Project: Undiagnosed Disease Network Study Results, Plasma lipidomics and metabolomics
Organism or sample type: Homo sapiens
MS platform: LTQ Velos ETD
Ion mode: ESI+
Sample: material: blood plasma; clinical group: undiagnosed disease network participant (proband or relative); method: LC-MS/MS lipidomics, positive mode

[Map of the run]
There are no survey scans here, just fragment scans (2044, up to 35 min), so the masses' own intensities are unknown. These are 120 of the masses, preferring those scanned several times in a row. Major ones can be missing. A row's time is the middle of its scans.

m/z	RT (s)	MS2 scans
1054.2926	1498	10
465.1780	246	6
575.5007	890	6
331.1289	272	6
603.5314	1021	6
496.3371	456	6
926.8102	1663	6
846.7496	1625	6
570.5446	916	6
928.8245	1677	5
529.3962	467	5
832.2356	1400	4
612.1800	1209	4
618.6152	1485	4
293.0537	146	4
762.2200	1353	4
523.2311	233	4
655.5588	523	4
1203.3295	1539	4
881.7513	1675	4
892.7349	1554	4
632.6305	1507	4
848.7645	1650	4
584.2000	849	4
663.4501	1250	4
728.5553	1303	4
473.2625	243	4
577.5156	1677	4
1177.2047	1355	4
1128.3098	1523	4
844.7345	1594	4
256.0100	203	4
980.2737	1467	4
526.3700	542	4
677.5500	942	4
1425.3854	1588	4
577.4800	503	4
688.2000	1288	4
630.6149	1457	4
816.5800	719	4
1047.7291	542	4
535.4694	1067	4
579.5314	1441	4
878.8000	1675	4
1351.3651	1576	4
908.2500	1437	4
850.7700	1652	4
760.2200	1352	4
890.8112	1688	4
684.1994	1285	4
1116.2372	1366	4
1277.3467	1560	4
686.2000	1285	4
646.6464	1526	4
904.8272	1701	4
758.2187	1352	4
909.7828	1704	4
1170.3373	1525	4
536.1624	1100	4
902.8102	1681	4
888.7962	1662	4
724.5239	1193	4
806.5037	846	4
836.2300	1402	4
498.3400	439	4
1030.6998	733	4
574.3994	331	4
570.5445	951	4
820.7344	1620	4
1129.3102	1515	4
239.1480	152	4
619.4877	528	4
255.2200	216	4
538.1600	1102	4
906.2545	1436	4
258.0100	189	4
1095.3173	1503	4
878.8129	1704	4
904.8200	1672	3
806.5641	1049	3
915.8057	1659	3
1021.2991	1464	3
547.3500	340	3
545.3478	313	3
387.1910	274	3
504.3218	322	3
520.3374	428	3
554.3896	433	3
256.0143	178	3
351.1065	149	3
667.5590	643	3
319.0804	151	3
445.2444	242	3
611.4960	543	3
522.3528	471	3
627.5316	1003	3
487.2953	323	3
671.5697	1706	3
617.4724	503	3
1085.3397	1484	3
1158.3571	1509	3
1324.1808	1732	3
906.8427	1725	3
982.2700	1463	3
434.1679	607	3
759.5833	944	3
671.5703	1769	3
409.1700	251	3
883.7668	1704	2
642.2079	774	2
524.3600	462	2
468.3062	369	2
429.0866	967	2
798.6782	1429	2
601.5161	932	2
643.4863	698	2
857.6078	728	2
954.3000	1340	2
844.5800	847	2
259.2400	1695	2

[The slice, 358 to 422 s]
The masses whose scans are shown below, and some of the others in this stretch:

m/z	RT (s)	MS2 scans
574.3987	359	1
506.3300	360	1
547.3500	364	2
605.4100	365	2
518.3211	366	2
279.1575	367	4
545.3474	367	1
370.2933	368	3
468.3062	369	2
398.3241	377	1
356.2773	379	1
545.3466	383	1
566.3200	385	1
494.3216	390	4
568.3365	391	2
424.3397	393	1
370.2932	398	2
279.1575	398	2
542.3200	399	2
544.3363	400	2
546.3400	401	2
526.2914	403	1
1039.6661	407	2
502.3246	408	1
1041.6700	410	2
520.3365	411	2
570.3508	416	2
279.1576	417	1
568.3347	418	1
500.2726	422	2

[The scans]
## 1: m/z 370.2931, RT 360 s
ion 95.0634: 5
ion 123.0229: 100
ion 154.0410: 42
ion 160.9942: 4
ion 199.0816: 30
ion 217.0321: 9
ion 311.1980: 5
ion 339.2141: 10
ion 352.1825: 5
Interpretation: Tentative composition C21H40NO4+.

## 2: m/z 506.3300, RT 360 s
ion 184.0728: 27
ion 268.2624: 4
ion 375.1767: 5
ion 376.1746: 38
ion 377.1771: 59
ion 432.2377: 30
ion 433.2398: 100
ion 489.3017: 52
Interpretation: Unknown.

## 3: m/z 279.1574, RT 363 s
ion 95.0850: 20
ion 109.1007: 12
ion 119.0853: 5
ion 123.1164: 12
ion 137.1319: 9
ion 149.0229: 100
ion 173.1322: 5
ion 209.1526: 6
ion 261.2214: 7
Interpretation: C16H23O4+; most likely C16H22O4 as [M+H]+. No structure assigned. Estimated probability 0.93. Likely class: Benzene and substituted derivatives.
Peak assignments: m/z 209.1526 C13H21O2+ (C3H2O2 lost) | m/z 173.1322 C13H17+ (C3H6O4 lost) | m/z 149.0229 C8H5O3+ (C8H18O lost) | m/z 137.1319 C10H17+ (C6H6O4 lost) | m/z 123.1164 C9H15+ (C7H8O4 lost) | m/z 119.0853 C9H11+ (C7H12O4 lost) | m/z 109.1007 C8H13+ (C8H10O4 lost) | m/z 95.0850 C7H11+ (C9H12O4 lost)

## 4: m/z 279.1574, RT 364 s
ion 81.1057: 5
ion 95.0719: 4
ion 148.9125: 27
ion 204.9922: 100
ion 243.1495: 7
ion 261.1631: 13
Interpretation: Ion formula C16H23O4+; adduct and structure open. A better scan would help confirm this. Much of the strong signal is not assigned to this ion.

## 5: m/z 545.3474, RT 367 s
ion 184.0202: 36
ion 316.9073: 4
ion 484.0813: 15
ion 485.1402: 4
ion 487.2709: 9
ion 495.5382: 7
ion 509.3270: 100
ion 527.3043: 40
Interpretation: Tentative composition C29H53O7S+. Estimated probability 0.54.
Peak assignments: m/z 509.3270 C29H49O5S+ (2 H2O lost) | m/z 487.2709 C25H43O7S+ (C4H10 lost)

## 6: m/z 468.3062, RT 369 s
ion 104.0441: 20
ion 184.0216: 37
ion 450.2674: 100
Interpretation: Ion formula C22H47NO7P+; adduct and structure open. A better scan would help confirm this. Much of the strong signal is not assigned to this ion.

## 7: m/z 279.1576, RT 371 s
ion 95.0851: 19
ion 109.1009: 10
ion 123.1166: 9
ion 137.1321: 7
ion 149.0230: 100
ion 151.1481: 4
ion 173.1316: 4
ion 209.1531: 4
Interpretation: C16H23O4+; most likely C16H22O4 as [M+H]+. No structure assigned. Estimated probability 0.94. Likely class: Benzene and substituted derivatives.
Peak assignments: m/z 209.1531 C13H21O2+ (C3H2O2 lost) | m/z 173.1316 C13H17+ (C3H6O4 lost) | m/z 151.1481 C11H19+ (C5H4O4 lost) | m/z 149.0230 C8H5O3+ (C8H18O lost) | m/z 137.1321 C10H17+ (C6H6O4 lost) | m/z 123.1166 C9H15+ (C7H8O4 lost) | m/z 109.1009 C8H13+ (C8H10O4 lost) | m/z 95.0851 C7H11+ (C9H12O4 lost)

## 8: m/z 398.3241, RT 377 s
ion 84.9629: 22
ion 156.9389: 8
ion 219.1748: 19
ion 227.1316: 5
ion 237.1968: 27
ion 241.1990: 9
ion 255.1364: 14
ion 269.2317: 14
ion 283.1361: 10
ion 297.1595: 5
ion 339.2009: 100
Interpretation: Tentative composition C23H44NO4+. A better scan would help confirm this. Much of the strong signal is not assigned to this ion.

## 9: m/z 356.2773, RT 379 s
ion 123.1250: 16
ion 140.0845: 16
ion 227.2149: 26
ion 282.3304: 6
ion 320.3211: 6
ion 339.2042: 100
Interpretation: Tentative composition C20H38NO4+. A better scan would help confirm this. Much of the strong signal is not assigned to this ion.

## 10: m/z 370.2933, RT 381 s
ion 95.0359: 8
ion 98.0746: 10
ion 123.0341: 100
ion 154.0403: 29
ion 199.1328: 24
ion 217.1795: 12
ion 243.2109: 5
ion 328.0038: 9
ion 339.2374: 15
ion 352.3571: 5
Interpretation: Tentative composition C21H40NO4+.

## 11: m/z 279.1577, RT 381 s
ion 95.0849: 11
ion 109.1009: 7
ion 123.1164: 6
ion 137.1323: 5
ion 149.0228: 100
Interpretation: Tentatively Dibutyl phthalate, CCCCOC(=O)c1ccccc1C(=O)OCCCC or a related isomer (C16H22O4, [M+H]+). Estimated probability 0.51. Likely class: Benzene and substituted derivatives.
Peak assignments: m/z 149.0228 C8H5O3+ (C8H18O lost) | m/z 137.1323 C10H17+ (C6H6O4 lost) | m/z 123.1164 C9H15+ (C7H8O4 lost) | m/z 109.1009 C8H13+ (C8H10O4 lost) | m/z 95.0849 C7H11+ (C9H12O4 lost)

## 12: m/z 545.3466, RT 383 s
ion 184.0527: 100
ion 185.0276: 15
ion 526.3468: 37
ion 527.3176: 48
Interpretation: Tentative composition C31H50N2O4P+. This ion alone may not settle the call.

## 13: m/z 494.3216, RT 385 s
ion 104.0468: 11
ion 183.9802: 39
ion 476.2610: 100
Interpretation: Tentative composition C24H49NO7P+. A better scan would help confirm this. Much of the strong signal is not assigned to this ion.

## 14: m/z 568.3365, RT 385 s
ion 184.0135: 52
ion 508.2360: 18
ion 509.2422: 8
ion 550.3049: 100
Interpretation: Ion formula C30H51NO7P+; adduct and structure open. Estimated probability 0.96. Likely class: Glycerophospholipids. A better scan would help confirm this.
Peak assignments: m/z 550.3049 C30H47O7P+•

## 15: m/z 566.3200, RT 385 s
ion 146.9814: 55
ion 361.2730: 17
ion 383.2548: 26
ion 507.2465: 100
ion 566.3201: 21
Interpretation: Likely the lipid LPC 20:4 (C28H50NO7P, [M+Na]+). Estimated probability 0.85.
Peak assignments: m/z 566.3201 C28H50NNaO7P+ precursor | m/z 507.2465 C25H41NaO7P+ (C3H9N lost) | m/z 361.2730 C23H37O3+ | m/z 146.9814 C2H5NaO4P+

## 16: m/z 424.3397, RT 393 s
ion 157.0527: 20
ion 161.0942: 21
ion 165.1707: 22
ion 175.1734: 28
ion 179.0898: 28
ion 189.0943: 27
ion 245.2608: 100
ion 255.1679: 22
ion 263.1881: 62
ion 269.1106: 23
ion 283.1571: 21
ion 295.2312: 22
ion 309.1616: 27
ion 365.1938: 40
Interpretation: Tentative composition C25H46NO4+.

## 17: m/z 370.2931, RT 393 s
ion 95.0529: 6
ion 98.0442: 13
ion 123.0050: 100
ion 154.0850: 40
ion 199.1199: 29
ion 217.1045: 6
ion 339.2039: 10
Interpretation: Tentative composition C21H40NO4+.

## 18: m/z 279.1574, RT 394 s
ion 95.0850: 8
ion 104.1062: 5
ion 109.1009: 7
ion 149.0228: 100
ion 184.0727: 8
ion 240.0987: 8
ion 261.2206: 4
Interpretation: C16H23O4+; most likely C16H22O4 as [M+H]+. No structure assigned. Estimated probability 0.96. Likely class: Benzene and substituted derivatives.
Peak assignments: m/z 149.0228 C8H5O3+ (C8H18O lost) | m/z 109.1009 C8H13+ (C8H10O4 lost) | m/z 95.0850 C7H11+ (C9H12O4 lost)

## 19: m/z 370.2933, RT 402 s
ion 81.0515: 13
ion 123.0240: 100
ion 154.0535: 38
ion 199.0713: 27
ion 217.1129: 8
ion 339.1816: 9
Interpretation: Tentative composition C21H40NO4+. A better scan would help confirm this.

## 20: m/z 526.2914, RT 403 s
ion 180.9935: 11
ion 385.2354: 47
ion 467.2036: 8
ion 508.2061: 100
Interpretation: Tentative composition C30H36N7O2+. A better scan would help confirm this.

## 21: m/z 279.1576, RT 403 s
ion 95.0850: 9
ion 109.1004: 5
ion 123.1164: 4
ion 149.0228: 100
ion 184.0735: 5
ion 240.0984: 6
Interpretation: Tentatively Dibutyl phthalate, CCCCOC(=O)c1ccccc1C(=O)OCCCC or a related isomer (C16H22O4, [M+H]+). Estimated probability 0.50. Likely class: Benzene and substituted derivatives.
Peak assignments: m/z 149.0228 C8H5O3+ (C8H18O lost) | m/z 123.1164 C9H15+ (C7H8O4 lost) | m/z 109.1004 C8H13+ (C8H10O4 lost) | m/z 95.0850 C7H11+ (C9H12O4 lost)

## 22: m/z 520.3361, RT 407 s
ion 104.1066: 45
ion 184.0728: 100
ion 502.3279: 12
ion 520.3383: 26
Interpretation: Lipid: LPC 18:2 (C26H50NO7P, [M+H]+).
Peak assignments: m/z 520.3383 C26H51NO7P+ precursor | m/z 502.3279 C26H49NO6P+ (H2O lost) | m/z 184.0728 C5H15NO4P+ | m/z 104.1066 C5H14NO+

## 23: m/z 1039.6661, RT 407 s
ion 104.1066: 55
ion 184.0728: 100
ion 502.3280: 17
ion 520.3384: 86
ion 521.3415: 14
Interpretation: Appears at about the same time as scan 22, and the two masses fit one molecule, C26H50NO7P, as [M+H]+ there and [2M+H]+ here. That would make the ion C52H101N2O14P2+.
Peak assignments: m/z 184.0728 C5H15NO4P+ | m/z 104.1066 C5H14NO+

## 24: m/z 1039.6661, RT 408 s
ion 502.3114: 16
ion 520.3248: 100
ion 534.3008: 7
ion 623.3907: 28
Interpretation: Comes out with scan 22, and together they fit one molecule, C26H50NO7P, as [M+H]+ there and [2M+H]+ here. The ion is then C52H101N2O14P2+.

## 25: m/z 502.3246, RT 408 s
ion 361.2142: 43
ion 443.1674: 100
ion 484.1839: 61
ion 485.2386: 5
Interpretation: Tentative composition C26H49NO6P+. A better scan would help confirm this.

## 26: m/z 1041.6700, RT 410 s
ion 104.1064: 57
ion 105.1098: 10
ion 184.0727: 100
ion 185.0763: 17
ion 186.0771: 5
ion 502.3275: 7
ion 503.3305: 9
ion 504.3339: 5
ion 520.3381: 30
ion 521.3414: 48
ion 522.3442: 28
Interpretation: Tentative composition C52H101N2O14P2+. What was isolated is the M+2 isotope of that ion. Estimated probability 0.66.

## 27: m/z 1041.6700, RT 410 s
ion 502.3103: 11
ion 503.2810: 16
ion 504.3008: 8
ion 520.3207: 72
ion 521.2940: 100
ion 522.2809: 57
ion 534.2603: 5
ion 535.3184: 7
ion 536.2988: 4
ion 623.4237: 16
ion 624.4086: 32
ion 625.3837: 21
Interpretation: Tentative composition C52H101N2O14P2+. What was isolated is the M+2 isotope of that ion.

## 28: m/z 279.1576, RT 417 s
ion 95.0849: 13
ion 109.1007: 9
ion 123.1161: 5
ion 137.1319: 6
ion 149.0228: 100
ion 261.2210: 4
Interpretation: C16H23O4+; most likely C16H22O4 as [M+H]+. No structure assigned. Estimated probability 0.96. Likely class: Benzene and substituted derivatives.
Peak assignments: m/z 149.0228 C8H5O3+ (C8H18O lost) | m/z 137.1319 C10H17+ (C6H6O4 lost) | m/z 123.1161 C9H15+ (C7H8O4 lost) | m/z 109.1007 C8H13+ (C8H10O4 lost) | m/z 95.0849 C7H11+ (C9H12O4 lost)

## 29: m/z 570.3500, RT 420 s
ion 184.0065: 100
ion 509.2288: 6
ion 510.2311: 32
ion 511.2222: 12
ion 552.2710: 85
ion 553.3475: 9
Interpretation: Tentative composition C30H53NO7P+. A better scan would help confirm this. Much of the strong signal is not assigned to this ion.

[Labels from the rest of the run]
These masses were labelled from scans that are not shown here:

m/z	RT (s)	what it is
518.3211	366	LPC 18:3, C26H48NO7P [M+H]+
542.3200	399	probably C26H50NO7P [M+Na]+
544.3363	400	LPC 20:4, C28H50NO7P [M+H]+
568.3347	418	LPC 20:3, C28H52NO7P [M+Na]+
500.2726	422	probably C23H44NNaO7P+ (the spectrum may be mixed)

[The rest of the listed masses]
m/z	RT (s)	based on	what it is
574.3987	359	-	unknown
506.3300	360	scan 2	unknown
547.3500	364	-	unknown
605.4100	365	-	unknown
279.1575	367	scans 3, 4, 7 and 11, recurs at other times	tentatively Dibutyl phthalate or an isomer, C16H22O4 [M+H]+, usually a lab contaminant (perhaps background, or a peak's tail)
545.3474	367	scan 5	tentatively C29H53O7S+
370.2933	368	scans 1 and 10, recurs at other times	tentatively C21H40NO4+ (perhaps background, or a peak's tail)
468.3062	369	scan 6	probably C22H47NO7P+ (the spectrum may be mixed)
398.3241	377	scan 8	tentatively C23H44NO4+ (the spectrum may be mixed)
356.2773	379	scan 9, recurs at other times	tentatively C20H38NO4+ (the spectrum may be mixed) (perhaps background, or a peak's tail)
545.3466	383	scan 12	tentatively C31H50N2O4P+
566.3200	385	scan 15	likely LPC 20:4, C28H50NO7P [M+Na]+
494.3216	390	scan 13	tentatively C24H49NO7P+ (the spectrum may be mixed)
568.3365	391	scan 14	probably C30H51NO7P+
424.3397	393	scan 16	tentatively C25H46NO4+
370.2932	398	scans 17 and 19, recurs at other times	tentatively C21H40NO4+ (perhaps background, or a peak's tail)
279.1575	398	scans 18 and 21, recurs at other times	tentatively Dibutyl phthalate or an isomer, C16H22O4 [M+H]+, usually a lab contaminant (perhaps background, or a peak's tail)
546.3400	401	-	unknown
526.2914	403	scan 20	tentatively C30H36N7O2+
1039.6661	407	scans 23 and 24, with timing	probably [2M+H]+ of the molecule that gives 520.3365 (LPC 18:2)
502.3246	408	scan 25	tentatively C26H49NO6P+
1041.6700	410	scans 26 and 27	perhaps an isotope peak of C52H101N2O14P2+
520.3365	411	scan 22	LPC 18:2, C26H50NO7P [M+H]+
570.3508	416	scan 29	tentatively C30H53NO7P+ (the spectrum may be mixed)
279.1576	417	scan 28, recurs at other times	probably C16H22O4 [M+H]+ (perhaps background, or a peak's tail)

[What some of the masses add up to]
- At 411 s, 2 masses probably come from one molecule, LPC 18:2 (C26H50NO7P): 520.3365 [M+H]+ and 1039.6661 [2M+H]+.